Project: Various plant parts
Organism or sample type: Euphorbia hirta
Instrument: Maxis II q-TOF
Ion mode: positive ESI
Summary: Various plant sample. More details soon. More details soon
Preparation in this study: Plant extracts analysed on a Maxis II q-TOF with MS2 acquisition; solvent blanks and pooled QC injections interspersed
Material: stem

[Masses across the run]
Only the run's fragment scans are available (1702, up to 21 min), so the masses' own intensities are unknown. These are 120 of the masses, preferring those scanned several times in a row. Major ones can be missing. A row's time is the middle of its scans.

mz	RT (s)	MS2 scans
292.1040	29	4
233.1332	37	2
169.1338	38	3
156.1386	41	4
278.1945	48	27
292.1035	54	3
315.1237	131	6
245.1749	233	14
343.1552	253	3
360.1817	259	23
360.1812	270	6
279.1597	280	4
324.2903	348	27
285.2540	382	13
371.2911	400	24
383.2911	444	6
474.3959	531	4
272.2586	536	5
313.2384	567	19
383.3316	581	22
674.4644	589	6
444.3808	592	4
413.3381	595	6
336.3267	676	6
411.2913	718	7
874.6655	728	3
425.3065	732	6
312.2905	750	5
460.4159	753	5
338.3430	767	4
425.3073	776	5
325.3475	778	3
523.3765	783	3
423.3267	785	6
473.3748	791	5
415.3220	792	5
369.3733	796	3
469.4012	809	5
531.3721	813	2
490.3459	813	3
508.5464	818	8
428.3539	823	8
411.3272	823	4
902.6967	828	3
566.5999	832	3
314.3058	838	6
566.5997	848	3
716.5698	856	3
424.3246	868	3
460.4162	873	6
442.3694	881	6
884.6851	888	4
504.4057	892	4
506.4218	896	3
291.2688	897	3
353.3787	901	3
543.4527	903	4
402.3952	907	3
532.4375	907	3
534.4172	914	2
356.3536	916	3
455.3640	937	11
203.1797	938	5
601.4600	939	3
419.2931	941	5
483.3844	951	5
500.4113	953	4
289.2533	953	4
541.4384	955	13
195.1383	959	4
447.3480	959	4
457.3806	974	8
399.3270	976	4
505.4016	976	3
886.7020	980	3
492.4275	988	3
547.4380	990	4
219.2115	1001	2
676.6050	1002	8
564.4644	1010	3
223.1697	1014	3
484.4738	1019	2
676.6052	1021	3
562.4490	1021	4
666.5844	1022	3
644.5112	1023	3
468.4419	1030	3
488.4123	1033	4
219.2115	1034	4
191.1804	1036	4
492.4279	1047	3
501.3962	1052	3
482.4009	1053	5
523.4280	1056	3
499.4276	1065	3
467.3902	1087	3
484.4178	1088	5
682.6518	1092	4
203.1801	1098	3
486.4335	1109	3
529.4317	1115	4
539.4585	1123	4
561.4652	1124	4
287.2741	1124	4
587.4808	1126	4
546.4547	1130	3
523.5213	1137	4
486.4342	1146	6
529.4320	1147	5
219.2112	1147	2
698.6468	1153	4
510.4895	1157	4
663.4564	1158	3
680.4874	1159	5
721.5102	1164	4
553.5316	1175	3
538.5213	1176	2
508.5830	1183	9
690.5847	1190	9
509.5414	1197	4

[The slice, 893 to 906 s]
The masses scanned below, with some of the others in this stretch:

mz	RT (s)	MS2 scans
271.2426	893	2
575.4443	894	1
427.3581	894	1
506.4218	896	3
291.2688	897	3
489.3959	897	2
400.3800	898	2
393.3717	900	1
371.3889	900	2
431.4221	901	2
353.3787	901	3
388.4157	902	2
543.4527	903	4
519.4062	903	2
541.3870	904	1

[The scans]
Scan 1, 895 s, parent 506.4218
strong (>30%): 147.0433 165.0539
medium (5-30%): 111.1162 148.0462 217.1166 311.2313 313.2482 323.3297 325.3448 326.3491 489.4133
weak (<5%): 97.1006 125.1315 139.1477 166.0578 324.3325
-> Likely formula C31H52O4 ([M+NH4]+, ion C31H56NO4+).
Assigned peaks: 325.3448 C22H45O+ | 323.3297 C22H43O+ | 165.0539 C9H9O3+ | 147.0433 C9H7O2+ | 125.1315 C9H17+ | 111.1162 C8H15+ | 97.1006 C7H13+

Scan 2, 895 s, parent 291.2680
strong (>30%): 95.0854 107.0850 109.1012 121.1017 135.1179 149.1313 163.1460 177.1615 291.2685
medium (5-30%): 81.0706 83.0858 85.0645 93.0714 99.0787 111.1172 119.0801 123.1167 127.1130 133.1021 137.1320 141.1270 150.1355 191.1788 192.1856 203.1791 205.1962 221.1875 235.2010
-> Likely formula C20H34O ([M+H]+, ion C20H35O+).
Assigned peaks: 291.2685 precursor | 203.1791 C15H23+ | 191.1788 C14H23+ | 141.1270 C9H17O+ | 137.1320 C10H17+ | 123.1167 C9H15+ | 121.1017 C9H13+ | 111.1172 C8H15+ | 109.1012 C8H13+ | 107.0850 C8H11+ | 95.0854 C7H11+ | 85.0645 C5H9O+ | 83.0858 C6H11+ | 81.0706 C6H9+

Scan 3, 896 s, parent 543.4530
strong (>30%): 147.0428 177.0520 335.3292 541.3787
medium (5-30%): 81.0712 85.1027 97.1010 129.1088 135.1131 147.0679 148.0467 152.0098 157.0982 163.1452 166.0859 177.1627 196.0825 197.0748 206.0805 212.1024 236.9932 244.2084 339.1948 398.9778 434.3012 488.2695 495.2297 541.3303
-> Fragments with one fitting formula: 97.1010 C7H13+. No formula scored well. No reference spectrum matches.

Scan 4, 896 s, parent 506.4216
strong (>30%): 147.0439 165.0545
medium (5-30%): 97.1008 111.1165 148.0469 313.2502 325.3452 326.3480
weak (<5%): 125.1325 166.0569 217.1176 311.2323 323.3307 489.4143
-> Likely formula C31H52O4 ([M+NH4]+, ion C31H56NO4+).
Assigned peaks: 325.3452 C22H45O+ | 165.0545 C9H9O3+ | 147.0439 C9H7O2+ | 125.1325 C9H17+ | 111.1165 C8H15+ | 97.1008 C7H13+

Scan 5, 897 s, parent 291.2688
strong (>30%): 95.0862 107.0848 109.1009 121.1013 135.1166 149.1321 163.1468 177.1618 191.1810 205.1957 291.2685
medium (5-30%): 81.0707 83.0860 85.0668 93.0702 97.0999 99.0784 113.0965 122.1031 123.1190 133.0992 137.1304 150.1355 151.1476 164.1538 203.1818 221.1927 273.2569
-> Likely formula C20H34O ([M+H]+, ion C20H35O+).
Assigned peaks: 291.2685 precursor | 273.2569 C20H33+ | 205.1957 C15H25+ | 163.1468 C12H19+ | 151.1476 C11H19+ | 135.1166 C10H15+ | 121.1013 C9H13+ | 113.0965 C7H13O+ | 109.1009 C8H13+ | 107.0848 C8H11+ | 97.0999 C7H13+ | 95.0862 C7H11+ | 93.0702 C7H9+ | 83.0860 C6H11+ | 81.0707 C6H9+

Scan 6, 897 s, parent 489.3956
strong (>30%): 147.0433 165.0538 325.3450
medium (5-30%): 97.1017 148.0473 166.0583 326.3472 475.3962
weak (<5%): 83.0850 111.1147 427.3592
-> Appears at about the same time as scan 1, and together they fit one molecule, C31H52O4, as [M+NH4]+ there and [M+H]+ here. That would make the ion C31H53O4+.
Assigned peaks: 325.3450 C22H45O+ | 165.0538 C9H9O3+ | 147.0433 C9H7O2+ | 97.1017 C7H13+

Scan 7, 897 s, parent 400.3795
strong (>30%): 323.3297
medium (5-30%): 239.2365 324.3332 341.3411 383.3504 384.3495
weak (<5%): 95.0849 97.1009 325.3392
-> Likely formula C24H46O3 ([M+NH4]+, ion C24H50NO3+). Class: Fatty Acyls.
Assigned peaks: 383.3504 C24H47O3+ | 341.3411 C22H45O2+ | 323.3297 C22H43O+ | 239.2365 C16H31O+

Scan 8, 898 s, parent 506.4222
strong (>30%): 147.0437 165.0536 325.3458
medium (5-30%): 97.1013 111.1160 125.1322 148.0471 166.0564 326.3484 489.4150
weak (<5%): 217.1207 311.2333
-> Likely formula C31H52O4 ([M+NH4]+, ion C31H56NO4+).
Assigned peaks: 325.3458 C22H45O+ | 165.0536 C9H9O3+ | 147.0437 C9H7O2+ | 125.1322 C9H17+ | 111.1160 C8H15+ | 97.1013 C7H13+

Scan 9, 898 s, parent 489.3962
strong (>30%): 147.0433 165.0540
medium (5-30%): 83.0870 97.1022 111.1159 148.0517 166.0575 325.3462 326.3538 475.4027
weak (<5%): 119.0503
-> Comes out with scan 1, and the two masses fit one molecule, C31H52O4, as [M+NH4]+ there and [M+H]+ here. The ion is then C31H53O4+.
Assigned peaks: 325.3462 C22H45O+ | 165.0540 C9H9O3+ | 147.0433 C9H7O2+ | 111.1159 C8H15+

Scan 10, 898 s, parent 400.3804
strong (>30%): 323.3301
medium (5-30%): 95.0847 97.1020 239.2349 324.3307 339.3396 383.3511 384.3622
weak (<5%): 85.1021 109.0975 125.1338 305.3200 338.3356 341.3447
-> Likely formula C24H46O3 ([M+NH4]+, ion C24H50NO3+). Class: Fatty Acyls.
Assigned peaks: 383.3511 C24H47O3+ | 323.3301 C22H43O+ | 239.2349 C16H31O+ | 97.1020 C7H13+ | 95.0847 C7H11+

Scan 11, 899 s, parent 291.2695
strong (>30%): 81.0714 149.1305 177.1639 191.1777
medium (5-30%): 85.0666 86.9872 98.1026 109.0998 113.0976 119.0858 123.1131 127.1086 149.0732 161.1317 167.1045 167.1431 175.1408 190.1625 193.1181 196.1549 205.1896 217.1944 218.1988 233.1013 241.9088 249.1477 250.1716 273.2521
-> Composition C20H35O+; not identified further. Much of the strong signal is not assigned to this ion.

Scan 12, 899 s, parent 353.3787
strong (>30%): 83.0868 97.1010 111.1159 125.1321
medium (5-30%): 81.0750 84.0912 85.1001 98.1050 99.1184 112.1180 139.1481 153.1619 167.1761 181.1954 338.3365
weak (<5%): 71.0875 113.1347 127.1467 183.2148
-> Composition C24H49O+; not identified further. This ion alone may not settle the call.
Assigned peaks: 181.1954 C13H25+ | 139.1481 C10H19+ | 125.1321 C9H17+ | 111.1159 C8H15+ | 97.1010 C7H13+ | 85.1001 C6H13+

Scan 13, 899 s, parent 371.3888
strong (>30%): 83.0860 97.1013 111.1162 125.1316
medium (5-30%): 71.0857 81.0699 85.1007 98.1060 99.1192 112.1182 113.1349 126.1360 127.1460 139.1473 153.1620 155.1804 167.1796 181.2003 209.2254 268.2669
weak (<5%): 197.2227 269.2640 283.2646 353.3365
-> Likely formula C24H50O2 ([M+H]+, ion C24H51O2+).
Ranked candidates for C24H50O2 [M+H]+: 7% 1,24-Tetracosanediol, OCCCCCCCCCCCCCCCCCCCCCCCCO | 6% tetracosane-1,14-diol, CCCCCCCCCCC(O)CCCCCCCCCCCCCO | 4% tetracosane-1,15-diol, CCCCCCCCCC(O)CCCCCCCCCCCCCCO | 4% tetracosane-1,12-diol, CCCCCCCCCCCCC(O)CCCCCCCCCCCO | 3% tetracosane-1,19-diol, CCCCCC(O)CCCCCCCCCCCCCCCCCCO | 76% other
Assigned peaks: 167.1796 C12H23+ | 139.1473 C10H19+ | 125.1316 C9H17+ | 111.1162 C8H15+ | 97.1013 C7H13+ | 85.1007 C6H13+ | 83.0860 C6H11+ | 81.0699 C6H9+ | 71.0857 C5H11+

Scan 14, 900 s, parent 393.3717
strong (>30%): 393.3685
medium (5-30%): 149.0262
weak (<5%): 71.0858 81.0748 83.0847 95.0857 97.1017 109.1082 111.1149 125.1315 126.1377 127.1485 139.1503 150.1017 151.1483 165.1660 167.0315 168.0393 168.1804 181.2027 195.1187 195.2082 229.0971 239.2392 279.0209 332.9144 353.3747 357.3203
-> Appears at about the same time as scan 13, and together they fit one molecule, C24H50O2, as [M+H]+ there and [M+Na]+ here. That would make the ion C24H50NaO2+.

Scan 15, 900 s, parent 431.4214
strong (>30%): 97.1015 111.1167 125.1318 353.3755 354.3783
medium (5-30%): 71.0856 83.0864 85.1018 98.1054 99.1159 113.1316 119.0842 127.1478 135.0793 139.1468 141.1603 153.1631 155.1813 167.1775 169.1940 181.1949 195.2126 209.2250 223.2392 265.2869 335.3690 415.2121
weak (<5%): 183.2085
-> Fragments with one fitting formula: 169.1940 C12H25+, 153.1631 C11H21+, 139.1468 C10H19+, 127.1478 C9H19+, 125.1318 C9H17+, 113.1316 C8H17+, 111.1167 C8H15+, 99.1159 C7H15+, 97.1015 C7H13+, 85.1018 C6H13+, 83.0864 C6H11+, 71.0856 C5H11+. No formula scored well. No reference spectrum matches.

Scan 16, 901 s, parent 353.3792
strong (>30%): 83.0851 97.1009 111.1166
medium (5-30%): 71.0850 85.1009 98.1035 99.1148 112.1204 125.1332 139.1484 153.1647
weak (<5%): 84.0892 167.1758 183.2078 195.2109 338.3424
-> Elutes with scan 13, and together they fit one molecule, C24H50O2, as [M+H]+ there and [M+H-H2O]+ here. That would make the ion C24H49O+.
Assigned peaks: 139.1484 C10H19+ | 125.1332 C9H17+ | 111.1166 C8H15+ | 97.1009 C7H13+ | 85.1009 C6H13+ | 83.0851 C6H11+ | 71.0850 C5H11+

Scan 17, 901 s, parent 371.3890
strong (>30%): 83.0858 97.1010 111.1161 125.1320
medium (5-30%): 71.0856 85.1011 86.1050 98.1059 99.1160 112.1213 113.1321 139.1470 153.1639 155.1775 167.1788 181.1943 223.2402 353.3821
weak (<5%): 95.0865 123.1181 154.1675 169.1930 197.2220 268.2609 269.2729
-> Likely formula C24H50O2 ([M+H]+, ion C24H51O2+). Class: Fatty Acyls.
Ranked candidates for C24H50O2 [M+H]+: 7% 1,24-Tetracosanediol, OCCCCCCCCCCCCCCCCCCCCCCCCO | 6% tetracosane-1,14-diol, CCCCCCCCCCC(O)CCCCCCCCCCCCCO | 4% tetracosane-1,15-diol, CCCCCCCCCC(O)CCCCCCCCCCCCCCO | 4% tetracosane-1,12-diol, CCCCCCCCCCCCC(O)CCCCCCCCCCCO | 3% tetracosane-1,19-diol, CCCCCC(O)CCCCCCCCCCCCCCCCCCO | 76% other
Assigned peaks: 181.1943 C13H25+ | 167.1788 C12H23+ | 153.1639 C11H21+ | 139.1470 C10H19+ | 125.1320 C9H17+ | 113.1321 C8H17+ | 111.1161 C8H15+ | 99.1160 C7H15+ | 97.1010 C7H13+ | 85.1011 C6H13+ | 83.0858 C6H11+ | 71.0856 C5H11+

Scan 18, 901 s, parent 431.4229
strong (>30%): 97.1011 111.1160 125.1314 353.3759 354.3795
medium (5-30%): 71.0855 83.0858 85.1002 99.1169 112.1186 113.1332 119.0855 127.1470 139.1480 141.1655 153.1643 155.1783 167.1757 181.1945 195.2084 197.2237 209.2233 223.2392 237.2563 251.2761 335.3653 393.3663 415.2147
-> Mass differences fit C6H6 to 353.3759. Fragments with one fitting formula: 155.1783 C11H23+, 153.1643 C11H21+, 139.1480 C10H19+, 127.1470 C9H19+, 125.1314 C9H17+, 119.0855 C9H11+, 113.1332 C8H17+, 111.1160 C8H15+, 99.1169 C7H15+, 97.1011 C7H13+, 85.1002 C6H13+, 83.0858 C6H11+, 71.0855 C5H11+. Formula candidates: C30H55O+, score 0.45. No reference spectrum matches.

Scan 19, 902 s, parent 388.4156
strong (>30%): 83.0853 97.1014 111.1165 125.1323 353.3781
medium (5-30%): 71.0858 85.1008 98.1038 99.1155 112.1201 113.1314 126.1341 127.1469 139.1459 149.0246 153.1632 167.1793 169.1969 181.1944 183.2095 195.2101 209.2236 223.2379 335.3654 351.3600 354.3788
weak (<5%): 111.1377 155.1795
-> Elutes with scan 13, and the two masses fit one molecule, C24H50O2, as [M+H]+ there and [M+NH4]+ here. The ion is then C24H54NO2+.
Assigned peaks: 353.3781 C24H49O+ | 335.3654 C24H47+ | 195.2101 C14H27+ | 183.2095 C13H27+ | 181.1944 C13H25+ | 167.1793 C12H23+ | 155.1795 C11H23+ | 153.1632 C11H21+ | 127.1469 C9H19+ | 125.1323 C9H17+ | 113.1314 C8H17+ | 111.1165 C8H15+ | 99.1155 C7H15+ | 97.1014 C7H13+ | 85.1008 C6H13+ | 83.0853 C6H11+ | 71.0858 C5H11+

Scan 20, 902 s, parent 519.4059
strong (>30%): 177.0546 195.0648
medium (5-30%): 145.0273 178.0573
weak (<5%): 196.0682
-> Composition C32H55O5+; not identified further. Class: Cinnamic acids and derivatives.
Assigned peaks: 195.0648 C10H11O4+ | 177.0546 C10H9O3+ | 145.0273 C9H5O2+

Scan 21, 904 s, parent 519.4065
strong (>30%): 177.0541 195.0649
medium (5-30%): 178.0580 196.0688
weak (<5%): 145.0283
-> Composition C32H55O5+; not identified further. Class: Cinnamic acids and derivatives.
Assigned peaks: 195.0649 C10H11O4+ | 177.0541 C10H9O3+ | 145.0283 C9H5O2+

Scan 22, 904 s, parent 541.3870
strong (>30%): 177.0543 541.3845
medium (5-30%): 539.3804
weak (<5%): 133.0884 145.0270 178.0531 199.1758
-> Likely formula C32H54O5 ([M+Na]+, ion C32H54NaO5+). This ion alone may not settle the call.
Assigned peaks: 541.3845 precursor | 177.0543 C10H9O3+ | 145.0270 C9H5O2+

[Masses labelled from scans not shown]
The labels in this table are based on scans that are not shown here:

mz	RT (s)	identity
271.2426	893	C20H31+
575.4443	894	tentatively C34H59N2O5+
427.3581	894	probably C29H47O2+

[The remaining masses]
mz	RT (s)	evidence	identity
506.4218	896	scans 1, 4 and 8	probably C31H52O4 [M+NH4]+
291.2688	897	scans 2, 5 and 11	probably C20H34O [M+H]+
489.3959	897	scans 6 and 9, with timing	probably [M+H]+ of the molecule that gives 506.4218 (C31H52O4)
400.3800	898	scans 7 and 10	probably C24H46O3 [M+NH4]+
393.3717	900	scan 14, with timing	probably [M+Na]+ of the molecule that gives 371.3889 (C24H50O2)
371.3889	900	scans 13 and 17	probably C24H50O2 [M+H]+
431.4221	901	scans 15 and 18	unknown
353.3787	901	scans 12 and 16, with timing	probably [M+H-H2O]+ of the molecule that gives 371.3889 (C24H50O2)
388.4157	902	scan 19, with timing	probably [M+NH4]+ of the molecule that gives 371.3889 (C24H50O2)
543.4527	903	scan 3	unknown
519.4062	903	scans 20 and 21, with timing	probably [M+H]+ of the molecule that gives 541.3870 (C32H54O5)
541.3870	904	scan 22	probably C32H54O5 [M+Na]+

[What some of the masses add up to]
- At 896 s, 2 masses probably come from one molecule, C31H52O4: 506.4218 [M+NH4]+ and 489.3959 [M+H]+.
- At 900 s, 4 masses probably come from one molecule, C24H50O2: 371.3889 [M+H]+, 393.3717 [M+Na]+, 388.4157 [M+NH4]+ and 353.3787 [M+H-H2O]+.
- At 904 s, 2 masses probably come from one molecule, C32H54O5: 541.3870 [M+Na]+ and 519.4062 [M+H]+.